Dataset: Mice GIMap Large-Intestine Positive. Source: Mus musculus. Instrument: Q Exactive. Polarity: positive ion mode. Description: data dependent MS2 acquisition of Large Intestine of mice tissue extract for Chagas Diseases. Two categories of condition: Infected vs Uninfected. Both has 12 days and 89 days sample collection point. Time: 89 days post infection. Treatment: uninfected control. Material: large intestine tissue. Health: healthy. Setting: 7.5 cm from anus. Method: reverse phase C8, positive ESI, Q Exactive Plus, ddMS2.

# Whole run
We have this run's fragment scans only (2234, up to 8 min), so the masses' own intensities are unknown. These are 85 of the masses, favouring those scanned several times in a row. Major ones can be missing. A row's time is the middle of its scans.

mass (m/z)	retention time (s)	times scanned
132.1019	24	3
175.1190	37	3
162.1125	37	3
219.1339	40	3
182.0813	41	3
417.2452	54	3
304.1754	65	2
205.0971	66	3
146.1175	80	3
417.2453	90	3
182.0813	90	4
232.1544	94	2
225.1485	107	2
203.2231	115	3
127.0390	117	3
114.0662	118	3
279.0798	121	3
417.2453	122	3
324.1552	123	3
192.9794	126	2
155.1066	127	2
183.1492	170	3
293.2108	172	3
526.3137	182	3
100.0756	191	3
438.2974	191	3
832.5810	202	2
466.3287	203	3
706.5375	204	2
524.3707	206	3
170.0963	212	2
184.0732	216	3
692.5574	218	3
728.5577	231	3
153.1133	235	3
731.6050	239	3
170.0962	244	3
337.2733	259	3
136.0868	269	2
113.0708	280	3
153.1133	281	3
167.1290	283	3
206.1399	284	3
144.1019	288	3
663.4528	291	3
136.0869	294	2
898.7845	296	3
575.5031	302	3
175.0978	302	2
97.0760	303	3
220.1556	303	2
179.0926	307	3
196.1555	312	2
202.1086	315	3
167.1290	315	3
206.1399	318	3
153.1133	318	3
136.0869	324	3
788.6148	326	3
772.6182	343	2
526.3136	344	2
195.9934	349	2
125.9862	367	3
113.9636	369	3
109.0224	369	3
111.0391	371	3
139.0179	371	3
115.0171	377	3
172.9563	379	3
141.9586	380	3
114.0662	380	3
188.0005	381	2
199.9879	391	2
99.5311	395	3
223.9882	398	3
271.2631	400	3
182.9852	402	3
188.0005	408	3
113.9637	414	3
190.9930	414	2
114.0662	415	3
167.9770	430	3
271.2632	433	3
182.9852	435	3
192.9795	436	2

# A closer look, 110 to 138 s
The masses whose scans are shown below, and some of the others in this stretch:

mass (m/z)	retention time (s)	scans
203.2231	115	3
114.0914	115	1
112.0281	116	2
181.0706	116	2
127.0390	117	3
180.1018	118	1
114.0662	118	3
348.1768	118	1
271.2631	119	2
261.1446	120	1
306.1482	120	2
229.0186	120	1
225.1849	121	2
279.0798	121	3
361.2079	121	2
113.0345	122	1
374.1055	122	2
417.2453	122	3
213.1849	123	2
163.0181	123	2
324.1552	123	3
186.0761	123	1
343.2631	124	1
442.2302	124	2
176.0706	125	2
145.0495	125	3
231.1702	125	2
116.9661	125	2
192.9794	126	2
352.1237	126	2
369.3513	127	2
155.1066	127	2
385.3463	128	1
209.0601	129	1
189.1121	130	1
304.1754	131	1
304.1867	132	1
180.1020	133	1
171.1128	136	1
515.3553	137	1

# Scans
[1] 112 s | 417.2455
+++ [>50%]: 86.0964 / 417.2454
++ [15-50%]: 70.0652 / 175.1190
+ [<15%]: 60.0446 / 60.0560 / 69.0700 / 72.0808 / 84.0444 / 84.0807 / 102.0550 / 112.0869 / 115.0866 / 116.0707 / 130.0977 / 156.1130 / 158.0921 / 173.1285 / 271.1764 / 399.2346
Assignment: C17H33N6O6+; most likely C17H32N6O6 as [M+H]+. No structure assigned. (p = 1.00). Likely class: Polypeptides.
Peak formulas, by exact mass:
m/z 60.0446 C2H6NO+
m/z 69.0700 C5H9+
m/z 70.0652 C4H8N+
m/z 84.0807 C5H10N+
m/z 86.0964 C5H12N+
m/z 112.0869 C5H10N3+
m/z 116.0707 C5H10NO2+
m/z 130.0977 C5H12N3O+
m/z 156.1130 C7H14N3O+
m/z 158.0921 C6H12N3O2+
m/z 175.1190 C6H15N4O2+
m/z 271.1764 C12H23N4O3+
m/z 417.2454 precursor

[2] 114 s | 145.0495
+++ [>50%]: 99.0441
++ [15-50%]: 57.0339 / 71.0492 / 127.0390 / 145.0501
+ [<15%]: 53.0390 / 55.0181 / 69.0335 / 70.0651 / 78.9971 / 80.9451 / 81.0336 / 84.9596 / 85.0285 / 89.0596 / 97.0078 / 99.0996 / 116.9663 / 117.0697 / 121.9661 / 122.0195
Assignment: Composition C6H9O4+; not identified further. (p = 1.00).
Peak formulas, by exact mass:
m/z 53.0390 C4H5+ (C2H4O4 lost)
m/z 55.0181 C3H3O+ (C3H6O3 lost)
m/z 57.0339 C3H5O+ (C3H4O3 lost)
m/z 71.0492 C4H7O+ (C2H2O3 lost)
m/z 81.0336 C5H5O+ (CH2O2 + H2O lost)
m/z 85.0285 C4H5O2+ (C2H4O2 lost)
m/z 89.0596 C4H9O2+ (C2O2 lost)
m/z 99.0441 C5H7O2+ (CH2O2 lost)
m/z 127.0390 C6H7O3+ (H2O lost)
m/z 145.0501 precursor

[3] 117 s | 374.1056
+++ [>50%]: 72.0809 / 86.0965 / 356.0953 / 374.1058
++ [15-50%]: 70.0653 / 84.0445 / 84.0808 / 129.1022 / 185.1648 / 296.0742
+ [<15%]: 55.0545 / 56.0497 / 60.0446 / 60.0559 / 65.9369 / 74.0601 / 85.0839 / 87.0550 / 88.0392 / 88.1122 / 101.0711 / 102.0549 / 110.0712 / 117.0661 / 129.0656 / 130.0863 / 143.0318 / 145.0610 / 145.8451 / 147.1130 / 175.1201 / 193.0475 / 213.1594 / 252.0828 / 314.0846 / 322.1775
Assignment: C13H21NNaO10+; most likely C13H21NO10 as [M+Na]+. No structure assigned. (p = 0.97).
Candidates for C13H21NO10 [M+Na]+, with the chance of each:
N-Acetyl-9-O-acetylneuraminic acid, CC(=O)NC1C(O)CC(O)(C(=O)O)OC1C(O)C(O)COC(C)=O: 16%
CC(=O)NC1C(OC(C)=O)CC(O)(C(=O)O)OC1C(O)C(O)CO: 14%
7-O-Acetyl-N-acetylneuraminic acid, CC(=O)NC1C(O)CC(O)(C(=O)O)OC1C(OC(C)=O)C(O)CO: 7%
CC(=O)NC1C(O)CC(O)(C(=O)O)OC1C(O)C(CO)OC(C)=O: 4%
not listed: 59%
Peak formulas, by exact mass:
m/z 55.0545 C4H7+
m/z 56.0497 C3H6N+
m/z 60.0446 C2H6NO+
m/z 70.0653 C4H8N+
m/z 72.0809 C4H10N+
m/z 84.0445 C4H6NO+
m/z 84.0808 C5H10N+
m/z 86.0965 C5H12N+
m/z 102.0549 C4H8NO2+
m/z 130.0863 C6H12NO2+
m/z 296.0742 C11H15NNaO7+ (C2H6O3 lost)
m/z 314.0846 C11H17NNaO8+ (C2H4O2 lost)
m/z 356.0953 C13H19NNaO9+ (H2O lost)
m/z 374.1058 precursor

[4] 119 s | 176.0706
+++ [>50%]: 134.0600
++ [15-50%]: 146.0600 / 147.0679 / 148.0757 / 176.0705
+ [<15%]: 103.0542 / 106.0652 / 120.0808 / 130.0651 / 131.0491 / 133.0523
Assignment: Composition C10H10NO2+; not identified further. (p = 1.00).
Peak formulas, by exact mass:
m/z 106.0652 C7H8N+ (C3H2O2 lost)
m/z 120.0808 C8H10N+ (C2O2 lost)
m/z 130.0651 C9H8N+ (CH2O2 lost)
m/z 134.0600 C8H8NO+ (C2H2O lost)
m/z 146.0600 C9H8NO+ (CH2O lost)
m/z 147.0679 C9H9NO+•
m/z 148.0757 C9H10NO+ (CO lost)
m/z 176.0705 precursor

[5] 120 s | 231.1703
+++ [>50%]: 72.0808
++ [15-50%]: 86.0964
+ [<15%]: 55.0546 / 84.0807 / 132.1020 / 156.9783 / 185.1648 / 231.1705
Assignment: C11H23N2O3+; most likely C11H22N2O3 as [M+H]+. No structure assigned. (p = 1.00).
Candidates for C11H22N2O3 [M+H]+, with the chance of each:
Valylleucine, CC(C)CC(NC(=O)C(N)C(C)C)C(=O)O: 8%
ValylIsoleucine, CCC(C)C(NC(=O)C(N)C(C)C)C(=O)O: 5%
not listed: 87%
Peak formulas, by exact mass:
m/z 55.0546 C4H7+
m/z 72.0808 C4H10N+
m/z 86.0964 C5H12N+
m/z 231.1705 precursor

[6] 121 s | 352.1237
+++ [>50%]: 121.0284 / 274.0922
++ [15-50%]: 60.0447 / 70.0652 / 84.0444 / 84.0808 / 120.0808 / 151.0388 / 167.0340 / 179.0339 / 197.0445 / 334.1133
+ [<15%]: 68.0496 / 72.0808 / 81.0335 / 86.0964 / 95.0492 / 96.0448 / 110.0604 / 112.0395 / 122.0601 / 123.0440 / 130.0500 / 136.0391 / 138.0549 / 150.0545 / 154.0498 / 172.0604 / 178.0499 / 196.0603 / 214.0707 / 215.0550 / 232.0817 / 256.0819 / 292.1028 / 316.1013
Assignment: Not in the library, but it fragments like Aceneuramic acid (CC(=O)NC(C(O)CC(=O)C(=O)O)C(O)C(O)C(O)CO) offset by +42.0106 = +C2H2O. 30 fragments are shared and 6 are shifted. Formula C13H21NO10, [M+H]+. Likely change: an acetyl group added. The link is tentative.
Peak formulas, by exact mass:
m/z 60.0447 C2H6NO+
m/z 68.0496 C4H6N+
m/z 81.0335 C5H5O+
m/z 84.0444 C4H6NO+
m/z 95.0492 C6H7O+
m/z 96.0448 C5H6NO+
m/z 110.0604 C6H8NO+
m/z 112.0395 C5H6NO2+
m/z 121.0284 C7H5O2+
m/z 122.0601 C7H8NO+
m/z 123.0440 C7H7O2+
m/z 130.0500 C5H8NO3+
m/z 136.0391 C7H6NO2+
m/z 138.0549 C7H8NO2+
m/z 150.0545 C8H8NO2+
m/z 151.0388 C8H7O3+
m/z 154.0498 C7H8NO3+
m/z 167.0340 C8H7O4+
m/z 172.0604 C7H10NO4+
m/z 178.0499 C9H8NO3+
m/z 179.0339 C9H7O4+
m/z 214.0707 C9H12NO5+
m/z 215.0550 C9H11O6+
m/z 232.0817 C9H14NO6+
m/z 256.0819 C11H14NO6+
m/z 274.0922 C11H16NO7+ (C2H6O3 lost)
m/z 292.1028 C11H18NO8+ (C2H4O2 lost)
m/z 334.1133 C13H20NO9+ (H2O lost)

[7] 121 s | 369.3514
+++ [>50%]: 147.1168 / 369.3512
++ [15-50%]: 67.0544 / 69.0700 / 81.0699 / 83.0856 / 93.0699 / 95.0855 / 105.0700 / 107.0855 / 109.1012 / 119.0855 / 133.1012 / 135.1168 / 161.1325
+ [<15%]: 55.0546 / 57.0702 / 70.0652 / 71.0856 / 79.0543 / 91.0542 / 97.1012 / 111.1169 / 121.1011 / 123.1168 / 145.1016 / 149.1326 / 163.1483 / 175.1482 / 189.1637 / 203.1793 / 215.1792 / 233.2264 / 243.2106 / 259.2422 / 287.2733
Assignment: The ion is best explained as C27H45+.
Peak formulas, by exact mass:
m/z 55.0546 C4H7+
m/z 57.0702 C4H9+
m/z 67.0544 C5H7+
m/z 69.0700 C5H9+
m/z 71.0856 C5H11+
m/z 79.0543 C6H7+
m/z 81.0699 C6H9+
m/z 83.0856 C6H11+
m/z 91.0542 C7H7+
m/z 93.0699 C7H9+
m/z 95.0855 C7H11+
m/z 97.1012 C7H13+
m/z 105.0700 C8H9+
m/z 107.0855 C8H11+
m/z 109.1012 C8H13+
m/z 111.1169 C8H15+
m/z 119.0855 C9H11+
m/z 121.1011 C9H13+
m/z 123.1168 C9H15+
m/z 133.1012 C10H13+
m/z 135.1168 C10H15+
m/z 145.1016 C11H13+
m/z 147.1168 C11H15+
m/z 149.1326 C11H17+
m/z 161.1325 C12H17+
m/z 163.1483 C12H19+
m/z 175.1482 C13H19+
m/z 189.1637 C14H21+
m/z 203.1793 C15H23+
m/z 215.1792 C16H23+
m/z 233.2264 C17H29+
m/z 243.2106 C18H27+
m/z 259.2422 C19H31+
m/z 287.2733 C21H35+ (C6H10 lost)
m/z 369.3512 precursor

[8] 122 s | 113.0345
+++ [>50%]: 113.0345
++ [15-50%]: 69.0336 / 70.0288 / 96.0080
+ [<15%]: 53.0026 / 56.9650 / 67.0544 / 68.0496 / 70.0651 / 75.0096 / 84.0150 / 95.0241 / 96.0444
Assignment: Composition C4H5N2O2+; not identified further. (p = 1.00).
Peak formulas, by exact mass:
m/z 53.0026 C3HO+ (CH4N2O lost)
m/z 70.0288 C3H4NO+ (HNCO lost)
m/z 95.0241 C4H3N2O+ (H2O lost)
m/z 96.0080 C4H2NO2+ (NH3 lost)
m/z 113.0345 precursor

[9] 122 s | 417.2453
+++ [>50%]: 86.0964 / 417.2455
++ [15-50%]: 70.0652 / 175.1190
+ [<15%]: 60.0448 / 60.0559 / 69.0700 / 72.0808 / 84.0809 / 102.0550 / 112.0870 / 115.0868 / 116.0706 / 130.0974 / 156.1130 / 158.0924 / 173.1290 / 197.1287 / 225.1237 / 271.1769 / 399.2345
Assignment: C17H33N6O6+; most likely C17H32N6O6 as [M+H]+. No structure assigned. (p = 1.00).
Peak formulas, by exact mass:
m/z 60.0448 C2H6NO+
m/z 69.0700 C5H9+
m/z 70.0652 C4H8N+
m/z 86.0964 C5H12N+
m/z 112.0870 C5H10N3+
m/z 115.0868 C5H11N2O+
m/z 116.0706 C5H10NO2+
m/z 156.1130 C7H14N3O+
m/z 158.0924 C6H12N3O2+
m/z 175.1190 C6H15N4O2+
m/z 271.1769 C12H23N4O3+
m/z 417.2455 precursor

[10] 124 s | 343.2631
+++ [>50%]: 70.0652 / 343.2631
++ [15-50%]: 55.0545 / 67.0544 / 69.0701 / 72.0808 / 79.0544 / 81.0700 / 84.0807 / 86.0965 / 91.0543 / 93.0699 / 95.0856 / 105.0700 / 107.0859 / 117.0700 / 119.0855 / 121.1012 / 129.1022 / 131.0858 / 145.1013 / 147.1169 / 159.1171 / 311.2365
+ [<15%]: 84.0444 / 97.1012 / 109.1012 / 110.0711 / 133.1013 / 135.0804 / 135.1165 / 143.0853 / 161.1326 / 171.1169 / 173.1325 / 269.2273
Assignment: Neutral losses: CH4O to 311.2365. Small ions: 173.1325 C13H17+, 171.1169 C13H15+, 161.1326 C12H17+, 159.1171 C12H15+, 147.1169 C11H15+, 145.1013 C11H13+, 143.0853 C11H11+, 135.1165 C10H15+, 135.0804 C9H11O+, 133.1013 C10H13+, 131.0858 C10H11+, 129.1022 C6H13N2O+, 121.1012 C9H13+, 119.0855 C9H11+, 117.0700 C9H9+, 110.0711 C5H8N3+, 109.1012 C8H13+, 107.0859 C8H11+, 105.0700 C8H9+, 97.1012 C7H13+, 95.0856 C7H11+, 93.0699 C7H9+, 91.0543 C7H7+, 86.0965 C5H12N+, 84.0807 C5H10N+, 84.0444 C4H6NO+, 81.0700 C6H9+, 79.0544 C6H7+, 72.0808 C4H10N+, 70.0652 C4H8N+, 69.0701 C5H9+, 67.0544 C5H7+, 55.0545 C4H7+. Possible markers: 110.0711 (histidine immonium), 91.0543 (benzyl or tropylium), 86.0965 (leucine or isoleucine immonium).

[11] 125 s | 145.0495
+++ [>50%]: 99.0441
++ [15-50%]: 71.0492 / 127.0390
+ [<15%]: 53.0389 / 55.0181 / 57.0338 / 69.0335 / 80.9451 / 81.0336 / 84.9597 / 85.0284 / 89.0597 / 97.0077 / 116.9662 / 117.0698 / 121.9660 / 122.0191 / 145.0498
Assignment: Composition C6H9O4+; not identified further. (p = 1.00).
Peak formulas, by exact mass:
m/z 53.0389 C4H5+ (C2H4O4 lost)
m/z 55.0181 C3H3O+ (C3H6O3 lost)
m/z 57.0338 C3H5O+ (C3H4O3 lost)
m/z 71.0492 C4H7O+ (C2H2O3 lost)
m/z 81.0336 C5H5O+ (CH2O2 + H2O lost)
m/z 85.0284 C4H5O2+ (C2H4O2 lost)
m/z 89.0597 C4H9O2+ (C2O2 lost)
m/z 99.0441 C5H7O2+ (CH2O2 lost)
m/z 127.0390 C6H7O3+ (H2O lost)
m/z 145.0498 precursor

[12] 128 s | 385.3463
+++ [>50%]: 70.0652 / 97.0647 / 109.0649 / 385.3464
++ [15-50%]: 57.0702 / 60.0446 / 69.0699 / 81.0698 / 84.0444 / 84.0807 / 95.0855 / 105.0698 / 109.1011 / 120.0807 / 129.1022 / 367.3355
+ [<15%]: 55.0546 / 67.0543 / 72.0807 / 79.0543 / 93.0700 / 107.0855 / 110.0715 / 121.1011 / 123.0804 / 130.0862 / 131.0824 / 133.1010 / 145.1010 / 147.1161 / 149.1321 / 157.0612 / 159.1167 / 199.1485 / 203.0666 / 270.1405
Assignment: Neutral losses: H2O to 367.3355. Small ions: 159.1167 C12H15+, 157.0612 C6H9N2O3+, 149.1321 C11H17+, 145.1010 C11H13+, 133.1010 C10H13+, 130.0862 C6H12NO2+, 129.1022 C6H13N2O+, 123.0804 C8H11O+, 121.1011 C9H13+, 120.0807 C8H10N+, 110.0715 C5H8N3+, 109.1011 C8H13+, 109.0649 C7H9O+, 107.0855 C8H11+, 105.0698 C8H9+, 97.0647 C6H9O+, 95.0855 C7H11+, 93.0700 C7H9+, 84.0807 C5H10N+, 84.0444 C4H6NO+, 81.0698 C6H9+, 79.0543 C6H7+, 72.0807 C4H10N+, 70.0652 C4H8N+, 69.0699 C5H9+, 67.0543 C5H7+, 60.0446 C2H6NO+, 57.0702 C4H9+, 55.0546 C4H7+. Possible markers: 120.0807 (phenylalanine immonium), 84.0807 (lysine or pipecolate immonium), 84.0444 (glutamate or glutamine fragment).

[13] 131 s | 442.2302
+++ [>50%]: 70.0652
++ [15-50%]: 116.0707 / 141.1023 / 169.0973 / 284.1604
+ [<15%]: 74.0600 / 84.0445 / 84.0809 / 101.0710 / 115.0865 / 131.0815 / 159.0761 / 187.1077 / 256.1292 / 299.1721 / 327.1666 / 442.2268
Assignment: C19H32N5O7+; most likely C19H31N5O7 as [M+H]+. No structure assigned. (p = 0.99).
Candidates for C19H31N5O7 [M+H]+, with the chance of each:
CC(NC(=O)C1CCCN1C(=O)C(C)NC(=O)C(N)CO)C(=O)N1CCCC1C(=O)O (in silico): 18%
not listed: 82%
Peak formulas, by exact mass:
m/z 70.0652 C4H8N+
m/z 84.0445 C4H6NO+
m/z 84.0809 C5H10N+
m/z 101.0710 C4H9N2O+
m/z 116.0707 C5H10NO2+
m/z 131.0815 C5H11N2O2+
m/z 141.1023 C7H13N2O+
m/z 169.0973 C8H13N2O2+
m/z 187.1077 C8H15N2O3+
m/z 256.1292 C11H18N3O4+
m/z 284.1604 C13H22N3O4+
m/z 299.1721 C13H23N4O4+
m/z 327.1666 C14H23N4O5+
m/z 442.2268 precursor

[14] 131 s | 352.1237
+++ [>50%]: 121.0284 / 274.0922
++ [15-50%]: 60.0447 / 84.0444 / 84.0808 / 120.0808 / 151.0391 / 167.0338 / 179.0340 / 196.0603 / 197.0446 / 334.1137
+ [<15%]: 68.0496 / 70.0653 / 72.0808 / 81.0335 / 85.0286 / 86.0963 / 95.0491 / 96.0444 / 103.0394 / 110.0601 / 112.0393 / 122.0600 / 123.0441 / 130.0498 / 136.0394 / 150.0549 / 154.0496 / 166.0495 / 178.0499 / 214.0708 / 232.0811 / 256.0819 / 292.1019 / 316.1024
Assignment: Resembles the [M+H]+ spectrum of Aceneuramic acid (CC(=O)NC(C(O)CC(=O)C(=O)O)C(O)C(O)C(O)CO, m/z 310.1133); the precursor differs by +C2H2O. 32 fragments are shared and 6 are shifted. That gives C13H21NO10 ([M+H]+). Most simply an acetyl group added, position undetermined. The scaffold is a hypothesis.
Peak formulas, by exact mass:
m/z 60.0447 C2H6NO+
m/z 68.0496 C4H6N+
m/z 81.0335 C5H5O+
m/z 84.0444 C4H6NO+
m/z 85.0286 C4H5O2+
m/z 95.0491 C6H7O+
m/z 96.0444 C5H6NO+
m/z 103.0394 C4H7O3+
m/z 110.0601 C6H8NO+
m/z 112.0393 C5H6NO2+
m/z 121.0284 C7H5O2+
m/z 122.0600 C7H8NO+
m/z 123.0441 C7H7O2+
m/z 130.0498 C5H8NO3+
m/z 136.0394 C7H6NO2+
m/z 150.0549 C8H8NO2+
m/z 151.0391 C8H7O3+
m/z 154.0496 C7H8NO3+
m/z 166.0495 C8H8NO3+
m/z 167.0338 C8H7O4+
m/z 178.0499 C9H8NO3+
m/z 179.0340 C9H7O4+
m/z 214.0708 C9H12NO5+
m/z 232.0811 C9H14NO6+
m/z 256.0819 C11H14NO6+
m/z 274.0922 C11H16NO7+ (C2H6O3 lost)
m/z 292.1019 C11H18NO8+ (C2H4O2 lost)
m/z 316.1024 C13H18NO8+ (2 H2O lost)
m/z 334.1137 C13H20NO9+ (H2O lost)

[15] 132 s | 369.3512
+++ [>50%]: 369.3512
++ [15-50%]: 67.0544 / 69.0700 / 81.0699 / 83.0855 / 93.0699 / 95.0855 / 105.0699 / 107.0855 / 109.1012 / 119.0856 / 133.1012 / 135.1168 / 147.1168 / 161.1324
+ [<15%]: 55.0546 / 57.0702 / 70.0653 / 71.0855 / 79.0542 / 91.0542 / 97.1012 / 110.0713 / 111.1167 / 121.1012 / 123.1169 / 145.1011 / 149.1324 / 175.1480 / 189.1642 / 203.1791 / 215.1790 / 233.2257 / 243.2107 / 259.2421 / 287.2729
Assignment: The ion is best explained as C27H45+.
Peak formulas, by exact mass:
m/z 55.0546 C4H7+
m/z 57.0702 C4H9+
m/z 67.0544 C5H7+
m/z 69.0700 C5H9+
m/z 71.0855 C5H11+
m/z 79.0542 C6H7+
m/z 81.0699 C6H9+
m/z 83.0855 C6H11+
m/z 91.0542 C7H7+
m/z 93.0699 C7H9+
m/z 95.0855 C7H11+
m/z 97.1012 C7H13+
m/z 105.0699 C8H9+
m/z 107.0855 C8H11+
m/z 109.1012 C8H13+
m/z 111.1167 C8H15+
m/z 119.0856 C9H11+
m/z 121.1012 C9H13+
m/z 123.1169 C9H15+
m/z 133.1012 C10H13+
m/z 135.1168 C10H15+
m/z 145.1011 C11H13+
m/z 147.1168 C11H15+
m/z 149.1324 C11H17+
m/z 161.1324 C12H17+
m/z 175.1480 C13H19+
m/z 189.1642 C14H21+
m/z 203.1791 C15H23+
m/z 215.1790 C16H23+
m/z 233.2257 C17H29+
m/z 243.2107 C18H27+
m/z 259.2421 C19H31+
m/z 287.2729 C21H35+ (C6H10 lost)
m/z 369.3512 precursor

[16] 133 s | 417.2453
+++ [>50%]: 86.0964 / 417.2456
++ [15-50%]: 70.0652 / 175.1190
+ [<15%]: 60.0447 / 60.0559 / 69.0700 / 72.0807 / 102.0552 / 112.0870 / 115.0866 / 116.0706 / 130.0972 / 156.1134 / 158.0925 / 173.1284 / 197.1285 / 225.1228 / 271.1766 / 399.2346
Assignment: C17H33N6O6+; most likely C17H32N6O6 as [M+H]+. No structure assigned. (p = 1.00).
Peak formulas, by exact mass:
m/z 60.0447 C2H6NO+
m/z 69.0700 C5H9+
m/z 70.0652 C4H8N+
m/z 86.0964 C5H12N+
m/z 112.0870 C5H10N3+
m/z 115.0866 C5H11N2O+
m/z 116.0706 C5H10NO2+
m/z 156.1134 C7H14N3O+
m/z 158.0925 C6H12N3O2+
m/z 175.1190 C6H15N4O2+
m/z 271.1766 C12H23N4O3+
m/z 417.2456 precursor

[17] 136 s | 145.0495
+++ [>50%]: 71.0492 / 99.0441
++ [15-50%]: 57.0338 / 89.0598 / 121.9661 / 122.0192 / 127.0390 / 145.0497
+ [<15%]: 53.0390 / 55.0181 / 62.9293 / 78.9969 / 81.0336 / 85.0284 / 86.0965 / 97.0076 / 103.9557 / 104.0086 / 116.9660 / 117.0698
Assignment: Composition C6H9O4+; not identified further. (p = 1.00).
Peak formulas, by exact mass:
m/z 53.0390 C4H5+ (C2H4O4 lost)
m/z 55.0181 C3H3O+ (C3H6O3 lost)
m/z 57.0338 C3H5O+ (C3H4O3 lost)
m/z 71.0492 C4H7O+ (C2H2O3 lost)
m/z 81.0336 C5H5O+ (CH2O2 + H2O lost)
m/z 85.0284 C4H5O2+ (C2H4O2 lost)
m/z 89.0598 C4H9O2+ (C2O2 lost)
m/z 99.0441 C5H7O2+ (CH2O2 lost)
m/z 127.0390 C6H7O3+ (H2O lost)
m/z 145.0497 precursor

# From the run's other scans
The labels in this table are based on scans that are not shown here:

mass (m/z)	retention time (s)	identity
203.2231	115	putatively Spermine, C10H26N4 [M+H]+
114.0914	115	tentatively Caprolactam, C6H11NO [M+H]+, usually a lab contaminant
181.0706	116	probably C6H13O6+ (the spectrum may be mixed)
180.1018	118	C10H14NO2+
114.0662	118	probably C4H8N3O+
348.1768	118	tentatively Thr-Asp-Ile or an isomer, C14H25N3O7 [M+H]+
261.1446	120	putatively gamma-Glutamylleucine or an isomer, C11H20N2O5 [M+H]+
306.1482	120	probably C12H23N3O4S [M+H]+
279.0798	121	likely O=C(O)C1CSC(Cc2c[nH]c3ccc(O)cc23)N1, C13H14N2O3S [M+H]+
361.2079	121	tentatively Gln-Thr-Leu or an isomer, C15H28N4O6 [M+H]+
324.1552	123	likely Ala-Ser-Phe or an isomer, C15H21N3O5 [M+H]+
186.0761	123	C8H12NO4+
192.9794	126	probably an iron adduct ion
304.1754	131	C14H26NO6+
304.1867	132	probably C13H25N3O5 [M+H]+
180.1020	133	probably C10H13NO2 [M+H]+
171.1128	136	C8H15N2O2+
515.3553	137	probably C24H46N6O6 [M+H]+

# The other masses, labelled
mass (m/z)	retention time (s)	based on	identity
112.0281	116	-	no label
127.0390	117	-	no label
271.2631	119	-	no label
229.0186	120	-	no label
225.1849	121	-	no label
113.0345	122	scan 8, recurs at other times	C4H5N2O2+ (perhaps background, or a peak's tail)
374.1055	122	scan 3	probably C13H21NO10 [M+Na]+
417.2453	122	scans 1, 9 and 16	probably C17H32N6O6 [M+H]+
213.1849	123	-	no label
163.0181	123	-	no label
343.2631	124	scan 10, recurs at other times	no label (perhaps background, or a peak's tail)
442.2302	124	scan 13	probably C19H31N5O7 [M+H]+
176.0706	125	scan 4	C10H10NO2+
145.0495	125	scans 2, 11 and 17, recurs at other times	C6H9O4+ (perhaps background, or a peak's tail)
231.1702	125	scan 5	probably C11H22N2O3 [M+H]+
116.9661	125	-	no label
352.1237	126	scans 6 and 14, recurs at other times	probably C13H21NO10 [M+H]+ (perhaps background, or a peak's tail)
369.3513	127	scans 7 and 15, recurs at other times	C27H45+ (perhaps background, or a peak's tail)
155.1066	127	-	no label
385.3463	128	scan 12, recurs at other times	no label (perhaps background, or a peak's tail)
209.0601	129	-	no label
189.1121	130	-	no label